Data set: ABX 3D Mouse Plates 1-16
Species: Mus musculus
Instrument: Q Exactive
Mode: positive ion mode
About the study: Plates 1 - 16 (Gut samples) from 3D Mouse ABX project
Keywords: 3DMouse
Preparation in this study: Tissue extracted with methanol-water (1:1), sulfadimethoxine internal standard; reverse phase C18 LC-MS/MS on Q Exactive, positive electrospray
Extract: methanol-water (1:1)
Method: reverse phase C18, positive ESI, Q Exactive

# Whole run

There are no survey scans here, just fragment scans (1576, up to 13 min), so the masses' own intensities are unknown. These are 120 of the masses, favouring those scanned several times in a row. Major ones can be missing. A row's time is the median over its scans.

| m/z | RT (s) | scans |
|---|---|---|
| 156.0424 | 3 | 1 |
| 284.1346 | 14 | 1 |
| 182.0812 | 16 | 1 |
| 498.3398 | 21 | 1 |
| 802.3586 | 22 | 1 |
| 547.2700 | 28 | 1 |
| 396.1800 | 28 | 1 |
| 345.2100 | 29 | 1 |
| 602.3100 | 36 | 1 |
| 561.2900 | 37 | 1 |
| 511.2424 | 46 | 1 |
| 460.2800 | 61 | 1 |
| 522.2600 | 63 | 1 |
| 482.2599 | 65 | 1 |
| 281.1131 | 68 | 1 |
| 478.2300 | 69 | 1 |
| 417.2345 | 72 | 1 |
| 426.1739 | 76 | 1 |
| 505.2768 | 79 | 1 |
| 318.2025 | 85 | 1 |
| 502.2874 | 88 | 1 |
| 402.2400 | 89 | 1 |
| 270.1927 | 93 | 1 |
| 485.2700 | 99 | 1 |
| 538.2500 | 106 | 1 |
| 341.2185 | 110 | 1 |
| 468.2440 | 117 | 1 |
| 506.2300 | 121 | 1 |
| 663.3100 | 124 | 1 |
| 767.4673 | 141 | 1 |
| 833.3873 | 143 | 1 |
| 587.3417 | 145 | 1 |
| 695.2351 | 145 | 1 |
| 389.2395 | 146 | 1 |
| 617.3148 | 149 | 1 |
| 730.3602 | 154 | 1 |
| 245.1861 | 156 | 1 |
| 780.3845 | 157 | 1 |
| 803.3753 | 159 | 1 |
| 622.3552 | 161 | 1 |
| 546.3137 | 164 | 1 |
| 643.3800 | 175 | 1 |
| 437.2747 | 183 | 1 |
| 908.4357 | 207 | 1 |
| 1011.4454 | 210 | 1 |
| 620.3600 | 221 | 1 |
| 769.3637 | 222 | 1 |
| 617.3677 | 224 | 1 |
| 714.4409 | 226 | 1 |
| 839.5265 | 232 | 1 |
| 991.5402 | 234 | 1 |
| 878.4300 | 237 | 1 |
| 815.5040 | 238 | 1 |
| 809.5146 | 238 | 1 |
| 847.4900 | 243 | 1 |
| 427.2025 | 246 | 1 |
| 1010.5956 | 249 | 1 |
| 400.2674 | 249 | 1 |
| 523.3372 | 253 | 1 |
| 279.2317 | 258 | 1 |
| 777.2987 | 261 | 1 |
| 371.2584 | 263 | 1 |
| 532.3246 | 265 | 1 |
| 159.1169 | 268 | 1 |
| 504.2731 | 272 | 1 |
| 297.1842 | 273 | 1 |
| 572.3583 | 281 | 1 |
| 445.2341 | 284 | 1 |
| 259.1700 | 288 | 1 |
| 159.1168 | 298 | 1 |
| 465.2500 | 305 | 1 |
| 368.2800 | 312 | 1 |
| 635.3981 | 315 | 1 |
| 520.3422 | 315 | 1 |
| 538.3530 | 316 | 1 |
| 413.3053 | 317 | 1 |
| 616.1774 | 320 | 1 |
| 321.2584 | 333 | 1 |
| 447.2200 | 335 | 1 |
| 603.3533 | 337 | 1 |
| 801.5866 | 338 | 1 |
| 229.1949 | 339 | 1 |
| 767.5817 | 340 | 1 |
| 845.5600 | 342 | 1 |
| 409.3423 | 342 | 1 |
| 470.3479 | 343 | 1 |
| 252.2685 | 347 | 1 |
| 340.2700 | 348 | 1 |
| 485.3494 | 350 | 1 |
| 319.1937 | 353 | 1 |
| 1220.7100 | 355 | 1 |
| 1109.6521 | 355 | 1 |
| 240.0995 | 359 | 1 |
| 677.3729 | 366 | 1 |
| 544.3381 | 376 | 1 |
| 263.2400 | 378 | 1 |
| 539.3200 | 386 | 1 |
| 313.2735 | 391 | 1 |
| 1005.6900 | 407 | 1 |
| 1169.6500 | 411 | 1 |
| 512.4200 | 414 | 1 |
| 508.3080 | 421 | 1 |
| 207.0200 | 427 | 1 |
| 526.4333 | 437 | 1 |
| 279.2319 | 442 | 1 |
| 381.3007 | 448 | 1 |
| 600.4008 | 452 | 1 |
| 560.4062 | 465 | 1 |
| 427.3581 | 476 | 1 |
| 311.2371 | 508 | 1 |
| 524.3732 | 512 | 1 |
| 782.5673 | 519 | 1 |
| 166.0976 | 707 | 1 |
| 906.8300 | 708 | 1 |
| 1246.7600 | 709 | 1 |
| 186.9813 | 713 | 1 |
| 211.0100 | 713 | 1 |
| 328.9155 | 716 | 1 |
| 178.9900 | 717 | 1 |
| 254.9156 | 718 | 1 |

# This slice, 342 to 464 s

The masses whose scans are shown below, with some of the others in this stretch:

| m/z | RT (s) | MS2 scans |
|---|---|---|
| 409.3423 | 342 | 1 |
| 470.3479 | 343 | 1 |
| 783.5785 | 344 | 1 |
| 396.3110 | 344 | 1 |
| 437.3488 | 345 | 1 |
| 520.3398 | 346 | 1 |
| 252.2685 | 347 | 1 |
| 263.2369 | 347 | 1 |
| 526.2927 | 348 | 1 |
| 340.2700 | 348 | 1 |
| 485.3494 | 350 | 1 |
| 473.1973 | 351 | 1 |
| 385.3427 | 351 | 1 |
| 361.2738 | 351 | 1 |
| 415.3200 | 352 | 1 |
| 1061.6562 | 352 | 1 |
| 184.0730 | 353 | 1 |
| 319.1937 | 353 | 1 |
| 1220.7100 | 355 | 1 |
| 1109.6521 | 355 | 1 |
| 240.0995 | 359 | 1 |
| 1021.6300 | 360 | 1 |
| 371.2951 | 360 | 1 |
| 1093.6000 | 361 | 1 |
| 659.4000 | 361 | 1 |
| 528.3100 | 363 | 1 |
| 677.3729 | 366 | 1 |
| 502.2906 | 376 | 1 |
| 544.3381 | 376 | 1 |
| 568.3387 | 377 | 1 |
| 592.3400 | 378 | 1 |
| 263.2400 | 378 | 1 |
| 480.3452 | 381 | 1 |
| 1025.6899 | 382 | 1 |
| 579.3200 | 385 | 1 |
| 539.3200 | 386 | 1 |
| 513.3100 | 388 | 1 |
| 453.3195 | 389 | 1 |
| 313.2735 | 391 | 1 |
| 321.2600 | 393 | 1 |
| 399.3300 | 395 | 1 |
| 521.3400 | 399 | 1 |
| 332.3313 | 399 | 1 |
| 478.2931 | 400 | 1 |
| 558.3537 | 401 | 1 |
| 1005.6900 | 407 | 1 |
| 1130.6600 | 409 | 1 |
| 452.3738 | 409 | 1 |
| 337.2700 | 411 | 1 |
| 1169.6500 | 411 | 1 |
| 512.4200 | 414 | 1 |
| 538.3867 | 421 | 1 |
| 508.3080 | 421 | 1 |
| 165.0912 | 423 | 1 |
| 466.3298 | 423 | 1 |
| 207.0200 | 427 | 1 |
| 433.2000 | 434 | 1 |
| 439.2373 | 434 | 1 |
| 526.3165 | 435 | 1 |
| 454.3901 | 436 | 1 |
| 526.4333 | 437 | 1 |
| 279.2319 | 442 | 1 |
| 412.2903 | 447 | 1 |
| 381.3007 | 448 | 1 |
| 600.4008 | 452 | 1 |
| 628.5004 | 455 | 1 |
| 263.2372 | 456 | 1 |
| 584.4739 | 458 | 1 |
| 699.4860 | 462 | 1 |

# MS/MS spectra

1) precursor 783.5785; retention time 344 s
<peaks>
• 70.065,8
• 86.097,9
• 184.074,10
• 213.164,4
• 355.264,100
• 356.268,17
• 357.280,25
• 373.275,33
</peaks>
Best ion formula, uncertain: C48H79O8+.
Annotated peaks: 213.164 C16H21+; 355.264 C24H35O2+; 357.280 C24H37O2+; 373.275 C24H37O3+

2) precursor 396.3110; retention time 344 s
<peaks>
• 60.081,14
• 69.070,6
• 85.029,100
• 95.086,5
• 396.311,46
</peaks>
The ion is C23H42NO4+. Class: Fatty Acyls.
Annotated peaks: 60.081 C3H10N+; 69.070 C5H9+; 85.029 C4H5O2+; 95.086 C7H11+; 396.311 C23H42NO4+ precursor

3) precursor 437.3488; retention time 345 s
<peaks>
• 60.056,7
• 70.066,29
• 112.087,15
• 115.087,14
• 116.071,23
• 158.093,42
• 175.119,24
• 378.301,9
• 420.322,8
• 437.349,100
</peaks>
Likely formula C24H44N4O3 ([M+H]+, ion C24H45N4O3+). Class: Carboxylic acids and derivatives.
Annotated peaks: 70.066 C4H8N+; 112.087 C5H10N3+; 115.087 C5H11N2O+; 116.071 C5H10NO2+; 158.093 C6H12N3O2+; 175.119 C6H15N4O2+; 378.301 C23H40NO3+; 420.322 C24H42N3O3+; 437.349 C24H45N4O3+ precursor

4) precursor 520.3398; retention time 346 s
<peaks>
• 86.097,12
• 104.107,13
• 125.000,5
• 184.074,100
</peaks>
Lipid: LPC 18:2 (C26H50NO7P, [M+H]+).
Annotated peaks: 86.097 C5H12N+; 104.107 C5H14NO+; 125.000 C2H6O4P+; 184.074 C5H15NO4P+

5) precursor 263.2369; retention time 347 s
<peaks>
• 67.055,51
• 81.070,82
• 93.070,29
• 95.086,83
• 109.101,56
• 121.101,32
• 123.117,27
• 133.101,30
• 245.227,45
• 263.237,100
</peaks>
The ion is C18H31O+. Class: Fatty Acyls.
Annotated peaks: 67.055 C5H7+; 81.070 C6H9+; 93.070 C7H9+; 95.086 C7H11+; 109.101 C8H13+; 121.101 C9H13+; 123.117 C9H15+; 133.101 C10H13+; 245.227 C18H29+; 263.237 C18H31O+ precursor

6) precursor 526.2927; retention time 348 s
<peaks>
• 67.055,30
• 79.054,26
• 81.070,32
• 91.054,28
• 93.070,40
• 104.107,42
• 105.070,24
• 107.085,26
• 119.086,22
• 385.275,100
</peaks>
lysophosphatidylethanolamine; LPE 22:6; C27H44NO7P; [M+H]+.
Annotated peaks: 67.055 C5H7+; 79.054 C6H7+; 81.070 C6H9+; 91.054 C7H7+; 93.070 C7H9+; 105.070 C8H9+; 107.085 C8H11+; 119.086 C9H11+; 385.275 C25H37O3+

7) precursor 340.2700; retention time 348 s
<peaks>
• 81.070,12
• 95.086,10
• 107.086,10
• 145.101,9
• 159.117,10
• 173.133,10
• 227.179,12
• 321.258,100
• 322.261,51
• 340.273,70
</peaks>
By mass alone: 107.086 C8H11+, 95.086 C7H11+, 81.070 C6H9+.

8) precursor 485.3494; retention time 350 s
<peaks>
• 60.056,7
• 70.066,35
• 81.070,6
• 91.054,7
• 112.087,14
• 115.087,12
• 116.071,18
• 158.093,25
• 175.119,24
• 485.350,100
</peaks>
FA 22:6 amide of arginine, C28H44N4O3, [M+H]+ (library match). The chain is known only by its carbons and double bonds.
Annotated peaks: 70.066 C4H8N+; 81.070 C6H9+; 91.054 C7H7+; 112.087 C5H10N3+; 115.087 C5H11N2O+; 116.071 C5H10NO2+; 158.093 C6H12N3O2+; 175.119 C6H15N4O2+; 485.350 C28H45N4O3+ precursor

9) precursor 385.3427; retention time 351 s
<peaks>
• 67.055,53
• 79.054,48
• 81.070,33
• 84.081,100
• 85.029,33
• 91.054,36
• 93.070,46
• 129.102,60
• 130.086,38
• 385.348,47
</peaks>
Likely formula C22H44N2O3 ([M+H]+, ion C22H45N2O3+). Class: Carboxylic acids and derivatives.
Ranked candidates for C22H44N2O3 [M+H]+: 2-amino-6-(hexadecanoylamino)hexanoic acid, CCCCCCCCCCCCCCCC(=O)NCCCCC(N)C(=O)O 0.14; other 0.86
Annotated peaks: 67.055 C5H7+; 79.054 C6H7+; 81.070 C6H9+; 84.081 C5H10N+; 85.029 C4H5O2+; 91.054 C7H7+; 93.070 C7H9+; 129.102 C6H13N2O+; 130.086 C6H12NO2+

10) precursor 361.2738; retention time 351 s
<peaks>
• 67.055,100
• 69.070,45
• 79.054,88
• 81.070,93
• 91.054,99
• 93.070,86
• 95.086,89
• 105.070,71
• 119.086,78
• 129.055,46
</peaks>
The ion is C23H37O3+.
Annotated peaks: 67.055 C5H7+; 69.070 C5H9+; 79.054 C6H7+; 81.070 C6H9+; 91.054 C7H7+; 93.070 C7H9+; 95.086 C7H11+; 105.070 C8H9+; 119.086 C9H11+; 129.055 C6H9O3+

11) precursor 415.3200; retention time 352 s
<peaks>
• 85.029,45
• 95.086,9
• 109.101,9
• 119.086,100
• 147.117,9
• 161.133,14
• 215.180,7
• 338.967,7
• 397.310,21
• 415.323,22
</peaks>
The ion is C27H43O3+.
Annotated peaks: 85.029 C4H5O2+; 95.086 C7H11+; 109.101 C8H13+; 119.086 C9H11+; 147.117 C11H15+; 161.133 C12H17+; 215.180 C16H23+; 397.310 C27H41O2+; 415.323 C27H43O3+ precursor

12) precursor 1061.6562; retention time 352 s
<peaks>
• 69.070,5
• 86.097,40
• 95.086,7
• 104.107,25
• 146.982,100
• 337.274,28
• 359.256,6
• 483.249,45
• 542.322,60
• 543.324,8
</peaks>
The ion is C52H100N2NaO14P2+. Class: Glycerophospholipids.
Annotated peaks: 69.070 C5H9+; 86.097 C5H12N+; 95.086 C7H11+; 104.107 C5H14NO+; 146.982 C2H5NaO4P+; 359.256 C21H36NaO3+

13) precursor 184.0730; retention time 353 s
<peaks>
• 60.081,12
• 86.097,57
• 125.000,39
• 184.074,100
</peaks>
The ion is C5H15NO4P+.
Annotated peaks: 60.081 C3H10N+; 86.097 C5H12N+; 125.000 C2H6O4P+; 184.074 C5H15NO4P+ precursor

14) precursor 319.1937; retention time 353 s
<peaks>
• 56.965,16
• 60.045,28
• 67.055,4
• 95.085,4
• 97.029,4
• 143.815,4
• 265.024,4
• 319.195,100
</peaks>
By mass alone: 97.029 C5H5O2+, 95.085 C7H11+, 67.055 C5H7+, 60.045 C2H6NO+.

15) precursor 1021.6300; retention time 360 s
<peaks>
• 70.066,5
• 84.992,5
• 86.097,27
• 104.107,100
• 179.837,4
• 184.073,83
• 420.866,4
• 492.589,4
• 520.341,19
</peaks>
By mass alone: 104.107 C5H14NO+, 86.097 C5H12N+, 70.066 C4H8N+. Often a marker: 104.107 (choline); isomers are possible.

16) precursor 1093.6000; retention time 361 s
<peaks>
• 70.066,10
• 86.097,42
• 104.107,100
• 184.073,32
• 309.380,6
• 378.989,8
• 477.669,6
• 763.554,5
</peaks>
By mass alone: 104.107 C5H14NO+, 86.097 C5H12N+, 70.066 C4H8N+. Often a marker: 104.107 (choline); isomers are possible.

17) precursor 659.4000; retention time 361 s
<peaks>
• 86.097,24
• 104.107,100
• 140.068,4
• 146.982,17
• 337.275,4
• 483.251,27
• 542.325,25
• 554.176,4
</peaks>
By mass alone: 104.107 C5H14NO+, 86.097 C5H12N+. Often a marker: 104.107 (choline), 86.097 (leucine or isoleucine immonium); isomers are possible.

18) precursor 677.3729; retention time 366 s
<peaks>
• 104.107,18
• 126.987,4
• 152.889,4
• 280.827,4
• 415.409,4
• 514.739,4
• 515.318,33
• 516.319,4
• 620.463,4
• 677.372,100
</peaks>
Best ion formula, uncertain: C31H58NaO14+.

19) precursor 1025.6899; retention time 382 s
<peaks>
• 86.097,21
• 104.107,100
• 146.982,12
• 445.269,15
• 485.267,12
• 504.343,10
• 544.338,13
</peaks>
Best ion formula, uncertain: C52H103N2O13P2+. Another ion of the same compound would help confirm this.
Annotated peaks: 86.097 C5H12N+; 104.107 C5H14NO+

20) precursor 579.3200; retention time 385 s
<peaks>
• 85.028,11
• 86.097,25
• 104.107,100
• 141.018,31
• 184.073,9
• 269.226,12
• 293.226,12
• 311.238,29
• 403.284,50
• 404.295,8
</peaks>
By mass alone: 104.107 C5H14NO+, 86.097 C5H12N+, 85.028 C4H5O2+. Often a marker: 104.107 (choline); isomers are possible.

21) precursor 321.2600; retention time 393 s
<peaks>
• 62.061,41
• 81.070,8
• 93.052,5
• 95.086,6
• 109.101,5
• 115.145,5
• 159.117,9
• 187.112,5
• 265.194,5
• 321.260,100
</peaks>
By mass alone: 109.101 C8H13+, 95.086 C7H11+, 81.070 C6H9+, 62.061 C2H8NO+.

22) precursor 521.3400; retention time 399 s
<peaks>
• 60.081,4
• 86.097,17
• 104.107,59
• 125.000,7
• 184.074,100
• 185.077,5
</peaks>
By mass alone: 104.107 C5H14NO+, 86.097 C5H12N+. Often a marker: 104.107 (choline); isomers are possible.

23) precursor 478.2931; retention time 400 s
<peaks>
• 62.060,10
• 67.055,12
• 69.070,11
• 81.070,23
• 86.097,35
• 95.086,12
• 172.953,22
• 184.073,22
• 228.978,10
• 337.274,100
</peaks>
Best ion formula, uncertain: C23H45NO7P+. Class: Glycerophospholipids.
Annotated peaks: 62.060 C2H8NO+; 67.055 C5H7+; 69.070 C5H9+; 81.070 C6H9+; 86.097 C5H12N+; 95.086 C7H11+; 184.073 C5H15NO4P+; 337.274 C21H37O3+

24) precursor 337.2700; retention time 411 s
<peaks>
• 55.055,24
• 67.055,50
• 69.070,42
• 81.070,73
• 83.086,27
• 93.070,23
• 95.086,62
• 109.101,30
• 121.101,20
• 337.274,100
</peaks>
Formula candidates: C16H37N2O5+, score 0.12. By mass alone: 121.101 C9H13+, 109.101 C8H13+, 95.086 C7H11+, 93.070 C7H9+, 83.086 C6H11+, 81.070 C6H9+, 69.070 C5H9+, 67.055 C5H7+, 55.055 C4H7+.

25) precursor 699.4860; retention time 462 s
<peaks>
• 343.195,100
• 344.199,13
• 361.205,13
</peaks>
Formula candidates: C41H68N2O5P+, score 0.15.

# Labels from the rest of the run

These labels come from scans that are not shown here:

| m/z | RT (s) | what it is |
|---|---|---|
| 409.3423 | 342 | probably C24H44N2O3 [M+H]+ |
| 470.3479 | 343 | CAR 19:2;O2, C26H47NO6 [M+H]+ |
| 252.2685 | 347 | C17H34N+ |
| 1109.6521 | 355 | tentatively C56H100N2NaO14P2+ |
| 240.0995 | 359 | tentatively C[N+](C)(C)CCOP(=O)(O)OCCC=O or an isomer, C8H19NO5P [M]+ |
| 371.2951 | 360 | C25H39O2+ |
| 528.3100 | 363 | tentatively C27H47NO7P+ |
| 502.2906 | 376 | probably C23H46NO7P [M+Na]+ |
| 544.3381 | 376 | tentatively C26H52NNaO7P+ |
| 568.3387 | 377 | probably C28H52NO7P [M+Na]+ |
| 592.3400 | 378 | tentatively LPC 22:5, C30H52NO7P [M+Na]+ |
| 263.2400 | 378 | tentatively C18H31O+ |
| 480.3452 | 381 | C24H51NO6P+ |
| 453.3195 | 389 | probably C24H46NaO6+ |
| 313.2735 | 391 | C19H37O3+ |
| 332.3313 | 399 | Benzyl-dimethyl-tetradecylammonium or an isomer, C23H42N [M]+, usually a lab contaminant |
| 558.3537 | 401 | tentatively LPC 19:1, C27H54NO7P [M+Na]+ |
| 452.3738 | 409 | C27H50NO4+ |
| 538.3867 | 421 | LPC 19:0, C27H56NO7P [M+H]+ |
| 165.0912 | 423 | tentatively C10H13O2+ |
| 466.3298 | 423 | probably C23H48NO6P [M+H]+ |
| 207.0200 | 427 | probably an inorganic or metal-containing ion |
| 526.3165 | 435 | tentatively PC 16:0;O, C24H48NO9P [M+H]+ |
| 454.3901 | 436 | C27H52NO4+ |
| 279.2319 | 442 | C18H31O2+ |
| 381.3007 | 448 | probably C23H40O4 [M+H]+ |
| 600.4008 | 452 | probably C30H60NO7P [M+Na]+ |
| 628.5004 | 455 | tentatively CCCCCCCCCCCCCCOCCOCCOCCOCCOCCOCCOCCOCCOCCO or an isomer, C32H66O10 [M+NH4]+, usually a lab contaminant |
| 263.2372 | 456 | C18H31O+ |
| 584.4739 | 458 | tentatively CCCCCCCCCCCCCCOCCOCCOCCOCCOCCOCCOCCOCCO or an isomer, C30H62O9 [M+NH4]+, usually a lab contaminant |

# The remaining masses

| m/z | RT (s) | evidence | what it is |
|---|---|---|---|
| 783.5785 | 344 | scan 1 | tentatively C48H79O8+ |
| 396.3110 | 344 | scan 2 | C23H42NO4+ |
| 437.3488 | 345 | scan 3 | probably C24H44N4O3 [M+H]+ |
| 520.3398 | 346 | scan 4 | LPC 18:2, C26H50NO7P [M+H]+ |
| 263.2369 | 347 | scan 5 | C18H31O+ |
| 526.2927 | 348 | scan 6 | LPE 22:6, C27H44NO7P [M+H]+ |
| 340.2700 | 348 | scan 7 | unknown |
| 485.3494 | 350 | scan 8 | putatively FA 22:6 amide of arginine, C28H44N4O3 [M+H]+ |
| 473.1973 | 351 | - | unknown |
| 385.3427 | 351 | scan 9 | probably C22H44N2O3 [M+H]+ |
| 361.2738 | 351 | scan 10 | C23H37O3+ |
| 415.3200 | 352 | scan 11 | C27H43O3+ |
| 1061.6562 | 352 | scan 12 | C52H100N2NaO14P2+ |
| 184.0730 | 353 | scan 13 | C5H15NO4P+ |
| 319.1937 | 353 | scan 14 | unknown |
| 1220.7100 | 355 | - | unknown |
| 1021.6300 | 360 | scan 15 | unknown |
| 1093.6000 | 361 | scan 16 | unknown |
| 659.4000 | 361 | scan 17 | unknown |
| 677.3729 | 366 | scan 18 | tentatively C31H58NaO14+ |
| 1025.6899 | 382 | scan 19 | tentatively C52H103N2O13P2+ |
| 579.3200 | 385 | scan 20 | unknown |
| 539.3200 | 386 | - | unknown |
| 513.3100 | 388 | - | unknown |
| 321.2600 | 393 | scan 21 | unknown |
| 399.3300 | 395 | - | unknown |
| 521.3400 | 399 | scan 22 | unknown |
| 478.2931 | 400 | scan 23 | tentatively C23H45NO7P+ |
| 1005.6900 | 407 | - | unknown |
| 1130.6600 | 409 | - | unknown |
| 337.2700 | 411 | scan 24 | unknown |
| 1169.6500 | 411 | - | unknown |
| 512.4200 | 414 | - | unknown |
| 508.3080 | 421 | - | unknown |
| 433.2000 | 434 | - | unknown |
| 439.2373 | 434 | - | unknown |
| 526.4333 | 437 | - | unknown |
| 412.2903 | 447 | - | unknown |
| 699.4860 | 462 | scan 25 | unknown |